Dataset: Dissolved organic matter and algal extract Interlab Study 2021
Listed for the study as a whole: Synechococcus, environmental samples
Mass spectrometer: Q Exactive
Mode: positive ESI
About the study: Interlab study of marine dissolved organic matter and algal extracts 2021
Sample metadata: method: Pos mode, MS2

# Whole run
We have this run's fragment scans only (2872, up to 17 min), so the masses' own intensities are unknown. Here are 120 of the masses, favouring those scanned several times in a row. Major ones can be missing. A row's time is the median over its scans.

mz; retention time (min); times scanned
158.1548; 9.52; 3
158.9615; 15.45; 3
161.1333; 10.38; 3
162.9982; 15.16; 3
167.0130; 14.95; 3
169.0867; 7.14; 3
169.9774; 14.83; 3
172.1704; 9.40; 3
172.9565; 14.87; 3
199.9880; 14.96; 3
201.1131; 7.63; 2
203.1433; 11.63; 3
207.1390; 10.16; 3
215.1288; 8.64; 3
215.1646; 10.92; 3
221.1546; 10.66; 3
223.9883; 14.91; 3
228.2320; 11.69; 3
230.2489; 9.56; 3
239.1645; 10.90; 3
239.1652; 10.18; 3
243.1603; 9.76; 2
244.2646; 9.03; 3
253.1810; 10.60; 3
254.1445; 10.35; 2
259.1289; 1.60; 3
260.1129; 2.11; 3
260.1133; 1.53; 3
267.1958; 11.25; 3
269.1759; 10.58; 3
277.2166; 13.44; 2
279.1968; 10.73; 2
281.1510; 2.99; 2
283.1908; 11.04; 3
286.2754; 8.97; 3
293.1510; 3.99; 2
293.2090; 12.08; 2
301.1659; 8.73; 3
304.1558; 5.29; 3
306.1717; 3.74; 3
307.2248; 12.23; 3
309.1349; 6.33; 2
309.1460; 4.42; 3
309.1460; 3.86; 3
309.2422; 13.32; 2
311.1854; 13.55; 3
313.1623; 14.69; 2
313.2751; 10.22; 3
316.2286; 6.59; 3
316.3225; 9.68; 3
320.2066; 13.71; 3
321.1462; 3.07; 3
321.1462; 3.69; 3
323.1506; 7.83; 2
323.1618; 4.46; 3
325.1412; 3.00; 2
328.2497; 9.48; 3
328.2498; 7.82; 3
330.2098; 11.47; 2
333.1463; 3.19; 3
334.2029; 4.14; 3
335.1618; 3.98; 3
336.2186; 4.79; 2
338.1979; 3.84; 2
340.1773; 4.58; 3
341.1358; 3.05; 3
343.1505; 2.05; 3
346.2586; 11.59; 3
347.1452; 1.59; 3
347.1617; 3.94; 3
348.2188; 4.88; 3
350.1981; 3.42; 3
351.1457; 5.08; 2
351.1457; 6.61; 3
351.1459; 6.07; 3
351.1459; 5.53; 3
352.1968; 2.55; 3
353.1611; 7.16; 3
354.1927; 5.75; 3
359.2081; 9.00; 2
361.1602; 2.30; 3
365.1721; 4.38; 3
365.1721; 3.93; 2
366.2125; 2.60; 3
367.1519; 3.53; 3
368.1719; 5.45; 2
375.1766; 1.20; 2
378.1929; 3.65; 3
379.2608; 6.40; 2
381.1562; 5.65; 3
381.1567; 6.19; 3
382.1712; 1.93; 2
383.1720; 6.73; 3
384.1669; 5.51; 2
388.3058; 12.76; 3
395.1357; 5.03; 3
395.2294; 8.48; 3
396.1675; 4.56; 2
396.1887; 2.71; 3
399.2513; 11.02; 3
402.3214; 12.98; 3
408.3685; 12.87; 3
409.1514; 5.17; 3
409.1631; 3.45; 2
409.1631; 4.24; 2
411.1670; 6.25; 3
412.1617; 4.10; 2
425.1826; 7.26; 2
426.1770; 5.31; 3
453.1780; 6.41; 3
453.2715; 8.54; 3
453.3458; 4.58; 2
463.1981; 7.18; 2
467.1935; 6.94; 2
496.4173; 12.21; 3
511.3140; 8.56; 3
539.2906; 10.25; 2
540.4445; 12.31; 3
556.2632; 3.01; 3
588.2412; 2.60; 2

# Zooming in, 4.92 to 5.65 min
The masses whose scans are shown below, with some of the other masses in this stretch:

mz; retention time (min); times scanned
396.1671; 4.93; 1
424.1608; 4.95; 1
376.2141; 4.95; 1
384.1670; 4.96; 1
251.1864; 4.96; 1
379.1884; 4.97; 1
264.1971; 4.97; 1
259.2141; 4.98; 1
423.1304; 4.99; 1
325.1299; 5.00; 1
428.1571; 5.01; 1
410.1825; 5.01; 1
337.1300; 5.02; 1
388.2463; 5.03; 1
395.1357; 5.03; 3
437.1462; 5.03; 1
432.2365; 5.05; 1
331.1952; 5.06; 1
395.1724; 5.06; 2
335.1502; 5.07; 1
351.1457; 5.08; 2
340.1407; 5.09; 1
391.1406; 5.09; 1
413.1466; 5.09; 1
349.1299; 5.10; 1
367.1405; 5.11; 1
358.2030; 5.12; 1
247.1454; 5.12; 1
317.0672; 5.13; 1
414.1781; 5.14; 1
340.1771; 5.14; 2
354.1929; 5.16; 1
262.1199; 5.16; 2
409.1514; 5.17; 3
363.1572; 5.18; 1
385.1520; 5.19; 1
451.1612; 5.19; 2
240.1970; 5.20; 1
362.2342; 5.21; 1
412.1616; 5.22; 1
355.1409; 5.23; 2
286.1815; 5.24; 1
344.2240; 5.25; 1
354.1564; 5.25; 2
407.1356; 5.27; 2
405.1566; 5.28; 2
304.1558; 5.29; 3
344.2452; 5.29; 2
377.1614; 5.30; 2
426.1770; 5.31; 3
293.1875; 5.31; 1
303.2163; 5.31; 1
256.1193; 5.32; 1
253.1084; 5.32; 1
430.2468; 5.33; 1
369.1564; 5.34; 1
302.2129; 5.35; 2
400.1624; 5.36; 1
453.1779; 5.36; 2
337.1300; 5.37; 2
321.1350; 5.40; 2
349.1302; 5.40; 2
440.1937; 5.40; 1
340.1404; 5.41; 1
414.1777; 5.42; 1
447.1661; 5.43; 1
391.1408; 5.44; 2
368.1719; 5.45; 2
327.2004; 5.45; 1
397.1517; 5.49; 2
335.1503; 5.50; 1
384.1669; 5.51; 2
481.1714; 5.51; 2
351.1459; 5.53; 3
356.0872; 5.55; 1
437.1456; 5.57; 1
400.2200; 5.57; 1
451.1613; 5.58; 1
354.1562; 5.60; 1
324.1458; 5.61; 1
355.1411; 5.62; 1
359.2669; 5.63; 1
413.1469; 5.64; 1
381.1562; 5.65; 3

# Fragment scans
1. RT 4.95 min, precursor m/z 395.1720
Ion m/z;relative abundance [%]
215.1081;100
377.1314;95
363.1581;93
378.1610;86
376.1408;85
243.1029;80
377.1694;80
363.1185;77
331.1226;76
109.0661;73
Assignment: C20H27O8+; most likely C20H26O8 as [M+H]+. No structure assigned. Estimated probability 0.95.
Peaks: 243.1029 C15H15O3+ loss of C5H12O5; 215.1081 C14H15O2+ loss of C6H12O6; 109.0661 C7H9O+

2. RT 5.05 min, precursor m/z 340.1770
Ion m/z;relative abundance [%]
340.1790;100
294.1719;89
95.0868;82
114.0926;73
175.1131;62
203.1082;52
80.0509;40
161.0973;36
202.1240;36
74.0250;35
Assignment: C17H26NO6+; most likely C17H25NO6 as [M+H]+. No structure assigned. Estimated probability 0.78. Likely class: Carboxylic acids and derivatives.
Peaks: 340.1790 precursor; 294.1719 C16H24NO4+ loss of CH2O2; 203.1082 C13H15O2+ loss of C4H11NO4; 202.1240 C13H16NO+ loss of C4H10O5; 175.1131 C12H15O+ loss of C5H11NO5; 161.0973 C11H13O+ loss of C6H13NO5; 114.0926 C6H12NO+; 95.0868 C7H11+; 80.0509 C5H6N+; 74.0250 C2H4NO2+

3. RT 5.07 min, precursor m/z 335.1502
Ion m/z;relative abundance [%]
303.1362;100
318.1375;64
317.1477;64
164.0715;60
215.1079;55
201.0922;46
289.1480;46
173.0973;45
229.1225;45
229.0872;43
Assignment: C18H23O6+; most likely C18H22O6 as [M+H]+. No structure assigned. Estimated probability 0.90.
Peaks: 229.0872 C14H13O3+ loss of C4H10O3; 215.1079 C14H15O2+ loss of C4H8O4; 201.0922 C13H13O2+ loss of C5H10O4; 173.0973 C12H13O+ loss of C6H10O5

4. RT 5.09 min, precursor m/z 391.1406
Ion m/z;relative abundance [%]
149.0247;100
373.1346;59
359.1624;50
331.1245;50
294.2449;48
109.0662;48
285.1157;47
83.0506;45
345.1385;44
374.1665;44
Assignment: Ion formula C20H23O8+; adduct and structure open. Estimated probability 0.98.
Peaks: 285.1157 C17H17O4+ loss of C3H6O4; 149.0247 C8H5O3+; 109.0662 C7H9O+; 83.0506 C5H7O+

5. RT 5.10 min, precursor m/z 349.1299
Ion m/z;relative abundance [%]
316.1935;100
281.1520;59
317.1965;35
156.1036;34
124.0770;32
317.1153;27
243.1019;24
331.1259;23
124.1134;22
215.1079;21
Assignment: C18H21O7+; most likely C18H20O7 as [M+H]+. No structure assigned.

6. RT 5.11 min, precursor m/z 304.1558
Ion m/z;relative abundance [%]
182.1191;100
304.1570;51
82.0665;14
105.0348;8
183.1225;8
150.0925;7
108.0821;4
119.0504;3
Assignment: C17H22NO4+; most likely C17H21NO4 as [M+H]+. No structure assigned. Estimated probability 0.99. Likely class: Benzene and substituted derivatives.
Peaks: 304.1570 precursor; 182.1191 C10H16NO2+ loss of C7H6O2; 150.0925 C9H12NO+ loss of C8H10O3; 105.0348 C7H5O+ loss of C10H17NO3; 82.0665 C5H8N+

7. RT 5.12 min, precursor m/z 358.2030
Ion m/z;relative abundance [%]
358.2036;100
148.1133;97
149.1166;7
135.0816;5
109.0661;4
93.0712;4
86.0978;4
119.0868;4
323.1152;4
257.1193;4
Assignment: Tentative composition C21H28NO4+. Estimated probability 0.89.
Peaks: 358.2036 precursor; 257.1193 C16H17O3+ loss of C5H11NO; 148.1133 C10H14N+; 119.0868 C9H11+; 109.0661 C7H9O+; 93.0712 C7H9+; 86.0978 C5H12N+

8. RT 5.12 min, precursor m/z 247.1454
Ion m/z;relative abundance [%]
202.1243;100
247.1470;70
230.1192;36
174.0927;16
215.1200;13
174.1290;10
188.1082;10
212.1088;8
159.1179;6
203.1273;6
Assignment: Ion formula C14H19N2O2+; adduct and structure open. Estimated probability 1.00.
Peaks: 247.1470 precursor; 230.1192 C14H16NO2+ loss of NH3; 215.1200 C13H15N2O+ loss of CH4O; 212.1088 C14H14NO+ loss of H2O + NH3; 202.1243 C13H16NO+ loss of CH3NO; 188.1082 C12H14NO+ loss of C2H5NO; 174.1290 C12H16N+ loss of C2H3NO2; 174.0927 C11H12NO+ loss of C3H7NO; 159.1179 C12H15+ loss of C2H4N2O2

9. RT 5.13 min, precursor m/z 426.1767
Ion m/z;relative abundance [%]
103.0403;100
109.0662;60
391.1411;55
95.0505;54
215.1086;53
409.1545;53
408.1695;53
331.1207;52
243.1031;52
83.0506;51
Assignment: Tentative composition C20H28NO9+. A better scan would help confirm this. Estimated probability 0.85.
Peaks: 409.1545 C20H25O9+ loss of NH3; 408.1695 C20H26NO8+ loss of H2O; 391.1411 C20H23O8+ loss of H2O + NH3; 331.1207 C18H19O6+; 243.1031 C15H15O3+ loss of C5H13NO6; 215.1086 C14H15O2+; 109.0662 C7H9O+; 103.0403 C4H7O3+; 95.0505 C6H7O+; 83.0506 C5H7O+

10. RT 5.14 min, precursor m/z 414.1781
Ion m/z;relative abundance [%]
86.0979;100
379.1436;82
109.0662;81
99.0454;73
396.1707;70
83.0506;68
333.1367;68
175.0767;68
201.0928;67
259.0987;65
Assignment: Ion formula C19H28NO9+; adduct and structure open. Estimated probability 1.00.
Peaks: 333.1367 C18H21O6+; 201.0928 C13H13O2+; 175.0767 C11H11O2+; 109.0662 C7H9O+; 99.0454 C5H7O2+; 83.0506 C5H7O+

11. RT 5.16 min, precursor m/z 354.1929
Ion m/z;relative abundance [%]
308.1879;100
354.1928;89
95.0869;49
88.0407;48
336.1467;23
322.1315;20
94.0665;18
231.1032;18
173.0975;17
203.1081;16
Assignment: Ion formula C18H28NO6+; adduct and structure open. Estimated probability 0.98.
Peaks: 354.1928 precursor; 308.1879 C17H26NO4+ loss of CH2O2; 203.1081 C13H15O2+ loss of C5H13NO4; 173.0975 C12H13O+ loss of C6H15NO5; 95.0869 C7H11+; 94.0665 C6H8N+; 88.0407 C3H6NO2+

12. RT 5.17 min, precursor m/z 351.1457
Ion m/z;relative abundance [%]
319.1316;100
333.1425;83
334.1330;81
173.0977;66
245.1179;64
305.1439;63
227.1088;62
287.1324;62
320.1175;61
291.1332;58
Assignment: C18H23O7+; most likely C18H22O7 as [M+H]+. No structure assigned. Estimated probability 0.95.
Peaks: 227.1088 C15H15O2+ loss of C3H8O5; 173.0977 C12H13O+ loss of C6H10O6

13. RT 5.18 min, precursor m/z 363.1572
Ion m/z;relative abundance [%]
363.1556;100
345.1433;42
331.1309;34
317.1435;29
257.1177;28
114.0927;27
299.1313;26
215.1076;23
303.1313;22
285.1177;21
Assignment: Tentative composition C21H24NaO4+. This ion alone may not settle the call. Estimated probability 0.56.
Peaks: 363.1556 precursor; 299.1313 C18H19O4+ loss of C3H5Na; 257.1177 C14H18NaO3+ loss of C7H6O; 215.1076 C14H15O2+ loss of C7H9NaO2

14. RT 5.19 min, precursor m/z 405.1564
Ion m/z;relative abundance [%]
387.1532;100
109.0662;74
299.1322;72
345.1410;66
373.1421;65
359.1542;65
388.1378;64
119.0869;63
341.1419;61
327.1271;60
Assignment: Tentative composition C21H25O8+. Estimated probability 0.81.
Peaks: 341.1419 C20H21O5+ loss of CH2O2 + H2O; 119.0869 C9H11+; 109.0662 C7H9O+

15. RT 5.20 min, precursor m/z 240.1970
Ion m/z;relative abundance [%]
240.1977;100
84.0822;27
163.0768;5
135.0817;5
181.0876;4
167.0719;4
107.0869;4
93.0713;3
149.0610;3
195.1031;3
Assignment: Ion formula C14H26NO2+; adduct and structure open. Estimated probability 0.97.
Peaks: 240.1977 precursor; 107.0869 C8H11+ loss of C6H15NO2; 93.0713 C7H9+ loss of C7H17NO2; 84.0822 C5H10N+ loss of C9H16O2

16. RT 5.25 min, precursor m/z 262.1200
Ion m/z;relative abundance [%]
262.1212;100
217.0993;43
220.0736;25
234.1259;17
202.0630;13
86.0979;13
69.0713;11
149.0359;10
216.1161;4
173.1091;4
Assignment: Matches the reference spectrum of Imazapyr. Formula C13H15N3O3, ion [M+H]+, structure CC(C)C1(C)N=C(c2ncccc2C(=O)O)NC1=O. No standard was run, so an isomer is possible.
Peaks: 262.1212 precursor; 234.1259 C12H16N3O2+ loss of CO; 220.0736 C10H10N3O3+ loss of C3H6; 217.0993 C12H13N2O2+ loss of CH3NO; 202.0630 C10H8N3O2+ loss of C3H8O; 173.1091 C11H13N2+ loss of C2H3NO3; 149.0359 C7H5N2O2+ loss of C6H11NO; 86.0979 C5H12N+ loss of C8H4N2O3; 69.0713 C5H9+ loss of C8H7N3O3

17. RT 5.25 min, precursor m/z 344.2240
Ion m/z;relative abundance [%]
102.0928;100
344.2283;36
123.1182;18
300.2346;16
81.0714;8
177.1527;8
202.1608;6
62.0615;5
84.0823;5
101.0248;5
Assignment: Ion formula C21H30NO3+; adduct and structure open. Estimated probability 0.98.
Peaks: 344.2283 precursor; 300.2346 C20H30NO+ loss of CO2; 202.1608 C14H20N+ loss of C7H10O3; 123.1182 C9H15+; 102.0928 C5H12NO+; 101.0248 C4H5O3+; 84.0823 C5H10N+; 81.0714 C6H9+; 62.0615 C2H8NO+

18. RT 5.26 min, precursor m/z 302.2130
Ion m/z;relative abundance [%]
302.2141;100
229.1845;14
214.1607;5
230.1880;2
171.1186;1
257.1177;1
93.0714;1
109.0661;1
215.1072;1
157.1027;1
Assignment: Ion formula C19H28NO2+; adduct and structure open. Estimated probability 0.93.
Peaks: 302.2141 precursor; 229.1845 C16H23N+•; 214.1607 C15H20N+ loss of C4H8O2; 171.1186 C13H15+ loss of C6H13NO2; 157.1027 C12H13+ loss of C7H15NO2; 109.0661 C7H9O+ loss of C12H19NO; 93.0714 C7H9+

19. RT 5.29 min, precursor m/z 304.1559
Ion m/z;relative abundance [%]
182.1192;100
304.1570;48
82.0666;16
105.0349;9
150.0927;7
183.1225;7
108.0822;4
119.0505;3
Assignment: C17H21NO4, seen as [M+H]+. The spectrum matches Cocaine, COC(=O)C1C(OC(=O)c2ccccc2)CC2CCC1N2C (MSI level 2). Stereochemistry is not determined. Class: Benzene and substituted derivatives.
Peaks: 304.1570 precursor; 182.1192 C10H16NO2+ (*C1CC2CCC(C1C(=O)OC)N2C); 150.0927 C9H12NO+ loss of C8H10O3; 119.0505 C8H7O+ loss of C9H15NO3; 108.0822 C7H10N+ loss of C10H12O4; 105.0349 C7H5O+ benzoyl; 82.0666 C5H8N+

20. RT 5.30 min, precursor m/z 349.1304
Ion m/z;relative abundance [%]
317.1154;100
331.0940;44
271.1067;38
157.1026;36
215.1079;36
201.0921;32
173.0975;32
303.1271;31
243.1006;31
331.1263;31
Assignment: C18H21O7+; most likely C18H20O7 as [M+H]+. No structure assigned. Estimated probability 0.93.
Peaks: 215.1079 C14H15O2+ loss of C4H6O5; 201.0921 C13H13O2+ loss of C5H8O5; 173.0975 C12H13O+ loss of C6H8O6; 157.1026 C12H13+ loss of C6H8O7

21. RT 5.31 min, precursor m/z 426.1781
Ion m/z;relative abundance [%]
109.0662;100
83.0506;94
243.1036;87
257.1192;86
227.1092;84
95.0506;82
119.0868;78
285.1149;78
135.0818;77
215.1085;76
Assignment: C20H28NO9+; most likely C20H24O9 as [M+NH4]+. No structure assigned. Estimated probability 0.97.
Peaks: 285.1149 C17H17O4+; 257.1192 C16H17O3+ loss of C4H11NO6; 243.1036 C15H15O3+ loss of C5H13NO6; 227.1092 C15H15O2+ loss of C5H13NO7; 215.1085 C14H15O2+; 119.0868 C9H11+; 109.0662 C7H9O+; 95.0506 C6H7O+; 83.0506 C5H7O+

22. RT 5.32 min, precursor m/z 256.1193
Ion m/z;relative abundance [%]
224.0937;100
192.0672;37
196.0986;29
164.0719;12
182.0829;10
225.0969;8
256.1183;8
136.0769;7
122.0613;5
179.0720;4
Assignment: C12H18NO5+; most likely C12H17NO5 as [M+H]+. No structure assigned. Estimated probability 0.92.
Ranked candidates for C12H17NO5 [M+H]+: COC(=O)CCC1(C)C=C(CC(=O)OC)NC1=O (8%); COC(=O)C=C1CNC(=O)C1(C)CCC(=O)OC (6%); COC(=O)CCC1C(=O)NC2(C)OC(=O)CC12C (4%); none of these (82%)
Peaks: 256.1183 precursor; 224.0937 C11H14NO4+ loss of CH4O; 196.0986 C10H14NO3+ loss of C2H4O2; 192.0672 C10H10NO3+; 182.0829 C9H12NO3+ loss of C3H6O2; 179.0720 C10H11O3+ loss of C2H7NO2; 164.0719 C9H10NO2+ loss of C3H8O3; 136.0769 C8H10NO+ loss of C4H8O4; 122.0613 C7H8NO+ loss of C5H10O4

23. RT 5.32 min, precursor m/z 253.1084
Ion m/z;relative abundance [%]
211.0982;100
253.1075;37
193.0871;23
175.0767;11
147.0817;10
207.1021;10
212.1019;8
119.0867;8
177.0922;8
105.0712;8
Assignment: Ion formula C13H17O5+; adduct and structure open. Estimated probability 1.00.
Peaks: 253.1075 precursor; 211.0982 C11H15O4+ loss of C2H2O; 193.0871 C11H13O3+ loss of C2H4O2; 177.0922 C11H13O2+ loss of C2H4O3; 175.0767 C11H11O2+ loss of C2H6O3; 147.0817 C10H11O+ loss of C3H6O4; 119.0867 C9H11+ loss of C4H6O5; 105.0712 C8H9+ loss of C5H8O5

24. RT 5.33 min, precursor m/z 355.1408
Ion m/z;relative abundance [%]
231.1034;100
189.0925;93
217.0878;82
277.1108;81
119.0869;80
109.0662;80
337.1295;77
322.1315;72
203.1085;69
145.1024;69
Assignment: C17H23O8+; most likely C17H22O8 as [M+H]+. No structure assigned. Estimated probability 0.92.
Peaks: 231.1034 C14H15O3+ loss of C3H8O5; 217.0878 C13H13O3+ loss of C4H10O5; 203.1085 C13H15O2+ loss of C4H8O6; 189.0925 C12H13O2+ loss of C5H10O6; 119.0869 C9H11+; 109.0662 C7H9O+

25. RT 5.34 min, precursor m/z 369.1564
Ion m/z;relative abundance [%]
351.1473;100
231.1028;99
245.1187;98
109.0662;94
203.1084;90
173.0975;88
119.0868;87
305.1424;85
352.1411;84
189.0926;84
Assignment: C18H25O8+; most likely C18H24O8 as [M+H]+. No structure assigned. Estimated probability 0.93.
Peaks: 351.1473 C18H23O7+ loss of H2O; 245.1187 C15H17O3+ loss of C3H8O5; 231.1028 C14H15O3+ loss of C4H10O5; 203.1084 C13H15O2+ loss of C5H10O6; 189.0926 C12H13O2+ loss of C6H12O6; 173.0975 C12H13O+ loss of C6H12O7; 119.0868 C9H11+; 109.0662 C7H9O+

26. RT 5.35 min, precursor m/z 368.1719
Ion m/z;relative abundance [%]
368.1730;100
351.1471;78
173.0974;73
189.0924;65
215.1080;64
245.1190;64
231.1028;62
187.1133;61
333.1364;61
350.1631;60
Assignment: Ion formula C18H26NO7+; adduct and structure open. Estimated probability 1.00.
Peaks: 368.1730 precursor; 351.1471 C18H23O7+ loss of NH3; 350.1631 C18H24NO6+ loss of H2O; 333.1364 C18H21O6+ loss of H2O + NH3; 245.1190 C15H17O3+ loss of C3H9NO4; 231.1028 C14H15O3+ loss of C4H11NO4; 215.1080 C14H15O2+ loss of C4H11NO5; 189.0924 C12H13O2+ loss of C6H13NO5; 187.1133 C13H15O+ loss of C5H11NO6; 173.0974 C12H13O+ loss of C6H13NO6

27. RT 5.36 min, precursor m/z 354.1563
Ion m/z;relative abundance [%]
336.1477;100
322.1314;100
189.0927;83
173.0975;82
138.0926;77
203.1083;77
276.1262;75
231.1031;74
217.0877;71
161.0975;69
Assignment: Ion formula C17H24NO7+; adduct and structure open. Estimated probability 0.99.
Peaks: 336.1477 C17H22NO6+ loss of H2O; 322.1314 C16H20NO6+ loss of CH4O; 276.1262 C15H18NO4+ loss of C2H6O3; 231.1031 C14H15O3+ loss of C3H9NO4; 217.0877 C13H13O3+ loss of C4H11NO4; 203.1083 C13H15O2+ loss of C4H9NO5; 189.0927 C12H13O2+ loss of C5H11NO5; 173.0975 C12H13O+ loss of C5H11NO6; 161.0975 C11H13O+ loss of C6H11NO6

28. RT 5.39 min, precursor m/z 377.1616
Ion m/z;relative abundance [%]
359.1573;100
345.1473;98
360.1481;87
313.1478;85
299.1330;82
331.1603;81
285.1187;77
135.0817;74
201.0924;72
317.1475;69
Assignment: Ion formula C20H25O7+; adduct and structure open.

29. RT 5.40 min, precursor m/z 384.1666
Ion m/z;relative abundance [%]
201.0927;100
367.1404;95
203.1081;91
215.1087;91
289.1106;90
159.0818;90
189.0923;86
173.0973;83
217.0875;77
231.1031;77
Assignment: Tentative composition C18H26NO8+. Estimated probability 0.86.
Peaks: 289.1106 C16H17O5+; 231.1031 C14H15O3+ loss of C4H11NO5; 217.0875 C13H13O3+ loss of C5H13NO5; 215.1087 C14H15O2+ loss of C4H11NO6; 203.1081 C13H15O2+ loss of C5H11NO6; 201.0927 C13H13O2+ loss of C5H13NO6; 189.0923 C12H13O2+ loss of C6H13NO6; 173.0973 C12H13O+; 159.0818 C11H11O+

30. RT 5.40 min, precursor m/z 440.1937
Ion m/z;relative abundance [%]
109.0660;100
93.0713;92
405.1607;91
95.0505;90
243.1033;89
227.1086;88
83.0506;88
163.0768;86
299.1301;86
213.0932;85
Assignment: Tentative composition C21H30NO9+. Estimated probability 0.80.
Ranked candidates for C21H26O9 [M+NH4]+: Piptocarphin a, C=C(C)C(=O)OC1CC(C)(O)C2(O)CCC(C)(C=C3OC(=O)C(COC(C)=O)=C31)O2 (33%); CC(=O)OCC12C(C=C(C)C(=O)C1OC(C)=O)OC1C(OC(C)=O)CC2(C)C12CO2 (11%); none of these (56%)
Peaks: 299.1301 C18H19O4+; 243.1033 C15H15O3+ loss of C6H15NO6; 227.1086 C15H15O2+; 213.0932 C14H13O2+; 163.0768 C10H11O2+; 109.0660 C7H9O+; 95.0505 C6H7O+; 93.0713 C7H9+; 83.0506 C5H7O+

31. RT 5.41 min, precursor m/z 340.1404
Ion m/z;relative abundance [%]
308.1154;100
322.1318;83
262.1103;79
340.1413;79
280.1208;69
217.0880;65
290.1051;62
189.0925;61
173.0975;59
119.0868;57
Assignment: Ion formula C16H22NO7+; adduct and structure open. Estimated probability 1.00.
Peaks: 340.1413 precursor; 322.1318 C16H20NO6+ loss of H2O; 308.1154 C15H18NO6+ loss of CH4O; 290.1051 C15H16NO5+; 280.1208 C14H18NO5+ loss of C2H4O2; 262.1103 C14H16NO4+ loss of C2H6O3; 217.0880 C13H13O3+ loss of C3H9NO4; 189.0925 C12H13O2+ loss of C4H9NO5; 173.0975 C12H13O+ loss of C4H9NO6; 119.0868 C9H11+

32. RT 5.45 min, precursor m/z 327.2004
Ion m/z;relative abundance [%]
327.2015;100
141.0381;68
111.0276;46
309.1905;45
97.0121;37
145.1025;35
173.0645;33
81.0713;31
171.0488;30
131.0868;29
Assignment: Ion formula C18H31O3S+; adduct and structure open. Estimated probability 0.95.
Peaks: 327.2015 precursor; 309.1905 C18H29O2S+ loss of H2O; 173.0645 C8H13O2S+ loss of C10H18O; 171.0488 C8H11O2S+ loss of C10H20O; 141.0381 C7H9OS+ loss of C11H22O2; 131.0868 C10H11+; 111.0276 C6H7S+; 97.0121 C5H5S+; 81.0713 C6H9+

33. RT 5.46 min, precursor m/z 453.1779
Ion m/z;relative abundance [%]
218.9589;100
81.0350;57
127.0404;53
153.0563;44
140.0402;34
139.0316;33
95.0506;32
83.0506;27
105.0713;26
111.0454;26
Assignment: C22H29O10+; most likely C22H28O10 as [M+H]+. No structure assigned. Estimated probability 0.89.
Peaks: 153.0563 C8H9O3+; 127.0404 C6H7O3+; 111.0454 C6H7O2+; 105.0713 C8H9+; 95.0506 C6H7O+; 83.0506 C5H7O+; 81.0350 C5H5O+

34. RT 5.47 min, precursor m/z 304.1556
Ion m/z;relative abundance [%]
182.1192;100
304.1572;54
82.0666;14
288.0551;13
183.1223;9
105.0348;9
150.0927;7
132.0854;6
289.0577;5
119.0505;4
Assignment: C17H22NO4+; most likely C17H21NO4 as [M+H]+. No structure assigned. Estimated probability 0.98. Likely class: Benzene and substituted derivatives.
Peaks: 304.1572 precursor; 182.1192 C10H16NO2+ loss of C7H6O2; 150.0927 C9H12NO+ loss of C8H10O3; 119.0505 C8H7O+ loss of C9H15NO3; 105.0348 C7H5O+ loss of C10H17NO3; 82.0666 C5H8N+

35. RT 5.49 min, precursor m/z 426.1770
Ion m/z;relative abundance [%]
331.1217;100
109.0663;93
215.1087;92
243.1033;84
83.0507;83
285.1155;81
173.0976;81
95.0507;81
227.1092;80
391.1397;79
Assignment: Ion formula C20H28NO9+; adduct and structure open. Estimated probability 1.00.
Peaks: 331.1217 C18H19O6+; 285.1155 C17H17O4+; 243.1033 C15H15O3+ loss of C5H13NO6; 227.1092 C15H15O2+ loss of C5H13NO7; 215.1087 C14H15O2+; 173.0976 C12H13O+; 109.0663 C7H9O+; 95.0507 C6H7O+; 83.0507 C5H7O+

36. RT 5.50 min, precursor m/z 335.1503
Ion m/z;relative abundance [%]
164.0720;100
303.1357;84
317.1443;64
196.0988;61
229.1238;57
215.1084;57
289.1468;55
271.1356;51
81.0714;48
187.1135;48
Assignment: C18H23O6+; most likely C18H22O6 as [M+H]+. No structure assigned. Estimated probability 0.84.
Peaks: 289.1468 C17H21O4+ loss of CH2O2; 271.1356 C17H19O3+ loss of CH2O2 + H2O; 229.1238 C15H17O2+ loss of C3H6O4; 215.1084 C14H15O2+ loss of C4H8O4; 187.1135 C13H15O+ loss of C5H8O5; 81.0714 C6H9+

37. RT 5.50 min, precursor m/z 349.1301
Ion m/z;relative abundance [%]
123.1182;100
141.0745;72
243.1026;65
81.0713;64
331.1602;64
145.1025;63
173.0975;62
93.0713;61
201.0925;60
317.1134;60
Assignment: Ion formula C18H21O7+; adduct and structure open. Estimated probability 0.97.
Peaks: 201.0925 C13H13O2+ loss of C5H8O5; 173.0975 C12H13O+ loss of C6H8O6; 123.1182 C9H15+; 93.0713 C7H9+; 81.0713 C6H9+

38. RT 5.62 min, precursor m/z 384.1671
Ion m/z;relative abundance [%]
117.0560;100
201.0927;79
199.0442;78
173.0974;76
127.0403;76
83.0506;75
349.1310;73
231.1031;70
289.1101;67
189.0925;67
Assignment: Tentative composition C18H26NO8+. Estimated probability 0.81.
Peaks: 349.1310 C18H21O7+ loss of H2O + NH3; 289.1101 C16H17O5+; 231.1031 C14H15O3+ loss of C4H11NO5; 201.0927 C13H13O2+ loss of C5H13NO6; 189.0925 C12H13O2+ loss of C6H13NO6; 173.0974 C12H13O+; 127.0403 C6H7O3+; 117.0560 C5H9O3+; 83.0506 C5H7O+

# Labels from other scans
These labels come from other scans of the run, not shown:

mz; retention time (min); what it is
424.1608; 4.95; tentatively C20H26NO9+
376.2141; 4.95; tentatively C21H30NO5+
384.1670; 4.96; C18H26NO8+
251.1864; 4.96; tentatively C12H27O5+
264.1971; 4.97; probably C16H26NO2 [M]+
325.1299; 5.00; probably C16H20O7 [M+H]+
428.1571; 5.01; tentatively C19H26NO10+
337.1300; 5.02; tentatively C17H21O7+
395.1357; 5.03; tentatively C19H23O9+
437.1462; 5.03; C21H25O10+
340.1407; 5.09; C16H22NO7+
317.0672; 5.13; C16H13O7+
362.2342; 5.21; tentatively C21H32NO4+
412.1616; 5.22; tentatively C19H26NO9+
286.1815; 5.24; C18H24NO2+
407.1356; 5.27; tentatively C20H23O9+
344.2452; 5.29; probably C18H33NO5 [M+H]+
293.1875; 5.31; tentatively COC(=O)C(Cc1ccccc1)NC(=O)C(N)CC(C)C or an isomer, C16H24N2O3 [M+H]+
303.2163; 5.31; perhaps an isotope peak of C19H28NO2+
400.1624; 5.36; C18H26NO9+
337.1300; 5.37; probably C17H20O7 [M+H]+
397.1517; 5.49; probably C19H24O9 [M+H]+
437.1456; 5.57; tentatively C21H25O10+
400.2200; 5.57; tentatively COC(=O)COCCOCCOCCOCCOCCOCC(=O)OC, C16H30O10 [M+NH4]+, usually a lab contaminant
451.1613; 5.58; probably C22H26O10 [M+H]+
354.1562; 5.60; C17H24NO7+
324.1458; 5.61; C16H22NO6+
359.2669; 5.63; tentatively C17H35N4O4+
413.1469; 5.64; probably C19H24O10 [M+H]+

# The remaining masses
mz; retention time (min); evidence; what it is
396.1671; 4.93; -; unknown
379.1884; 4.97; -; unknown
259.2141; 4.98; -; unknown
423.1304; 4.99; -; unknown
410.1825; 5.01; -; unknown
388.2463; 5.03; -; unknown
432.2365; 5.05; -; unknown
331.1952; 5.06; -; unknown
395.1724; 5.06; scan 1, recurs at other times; probably C20H26O8 [M+H]+ (perhaps background, or a peak's tail)
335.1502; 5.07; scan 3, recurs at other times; probably C18H22O6 [M+H]+ (perhaps background, or a peak's tail)
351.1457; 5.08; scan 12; probably C18H22O7 [M+H]+
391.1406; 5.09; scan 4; C20H23O8+
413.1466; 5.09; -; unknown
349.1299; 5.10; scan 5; probably C18H20O7 [M+H]+
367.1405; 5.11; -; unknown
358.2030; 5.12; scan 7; tentatively C21H28NO4+
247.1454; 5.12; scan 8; C14H19N2O2+
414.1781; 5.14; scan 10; C19H28NO9+
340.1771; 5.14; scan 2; probably C17H25NO6 [M+H]+
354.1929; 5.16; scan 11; C18H28NO6+
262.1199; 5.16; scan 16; putatively Imazapyr, C13H15N3O3 [M+H]+
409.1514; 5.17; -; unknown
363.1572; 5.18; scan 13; tentatively C21H24NaO4+
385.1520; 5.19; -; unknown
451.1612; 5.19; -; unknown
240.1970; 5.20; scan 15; C14H26NO2+
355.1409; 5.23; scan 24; probably C17H22O8 [M+H]+
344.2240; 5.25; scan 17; C21H30NO3+
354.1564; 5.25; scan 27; C17H24NO7+
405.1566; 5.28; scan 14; tentatively C21H25O8+
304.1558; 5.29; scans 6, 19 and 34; putatively Cocaine, C17H21NO4 [M+H]+
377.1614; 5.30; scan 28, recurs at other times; probably C20H25O7+ (perhaps background, or a peak's tail)
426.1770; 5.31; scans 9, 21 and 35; probably C20H24O9 [M+NH4]+
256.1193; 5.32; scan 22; probably C12H17NO5 [M+H]+
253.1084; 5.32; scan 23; C13H17O5+
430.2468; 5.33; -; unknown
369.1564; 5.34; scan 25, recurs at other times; probably C18H24O8 [M+H]+ (perhaps background, or a peak's tail)
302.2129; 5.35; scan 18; C19H28NO2+
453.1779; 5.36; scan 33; probably C22H28O10 [M+H]+
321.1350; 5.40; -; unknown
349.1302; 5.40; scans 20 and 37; probably C18H20O7 [M+H]+
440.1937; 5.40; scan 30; tentatively C21H30NO9+
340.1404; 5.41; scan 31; C16H22NO7+
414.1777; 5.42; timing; probably [M+NH4]+ of the molecule that gives 397.1517 (C19H24O9)
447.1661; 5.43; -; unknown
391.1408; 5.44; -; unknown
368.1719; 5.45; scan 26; C18H26NO7+
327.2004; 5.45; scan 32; C18H31O3S+
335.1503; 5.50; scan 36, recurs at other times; probably C18H22O6 [M+H]+ (perhaps background, or a peak's tail)
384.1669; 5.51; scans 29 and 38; tentatively C18H26NO8+
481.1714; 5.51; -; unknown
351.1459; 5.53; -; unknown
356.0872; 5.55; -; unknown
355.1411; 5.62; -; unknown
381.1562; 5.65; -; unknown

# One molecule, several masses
- At 5.49 min, 2 masses probably come from one molecule, C19H24O9: 397.1517 [M+H]+ and 414.1777 [M+NH4]+.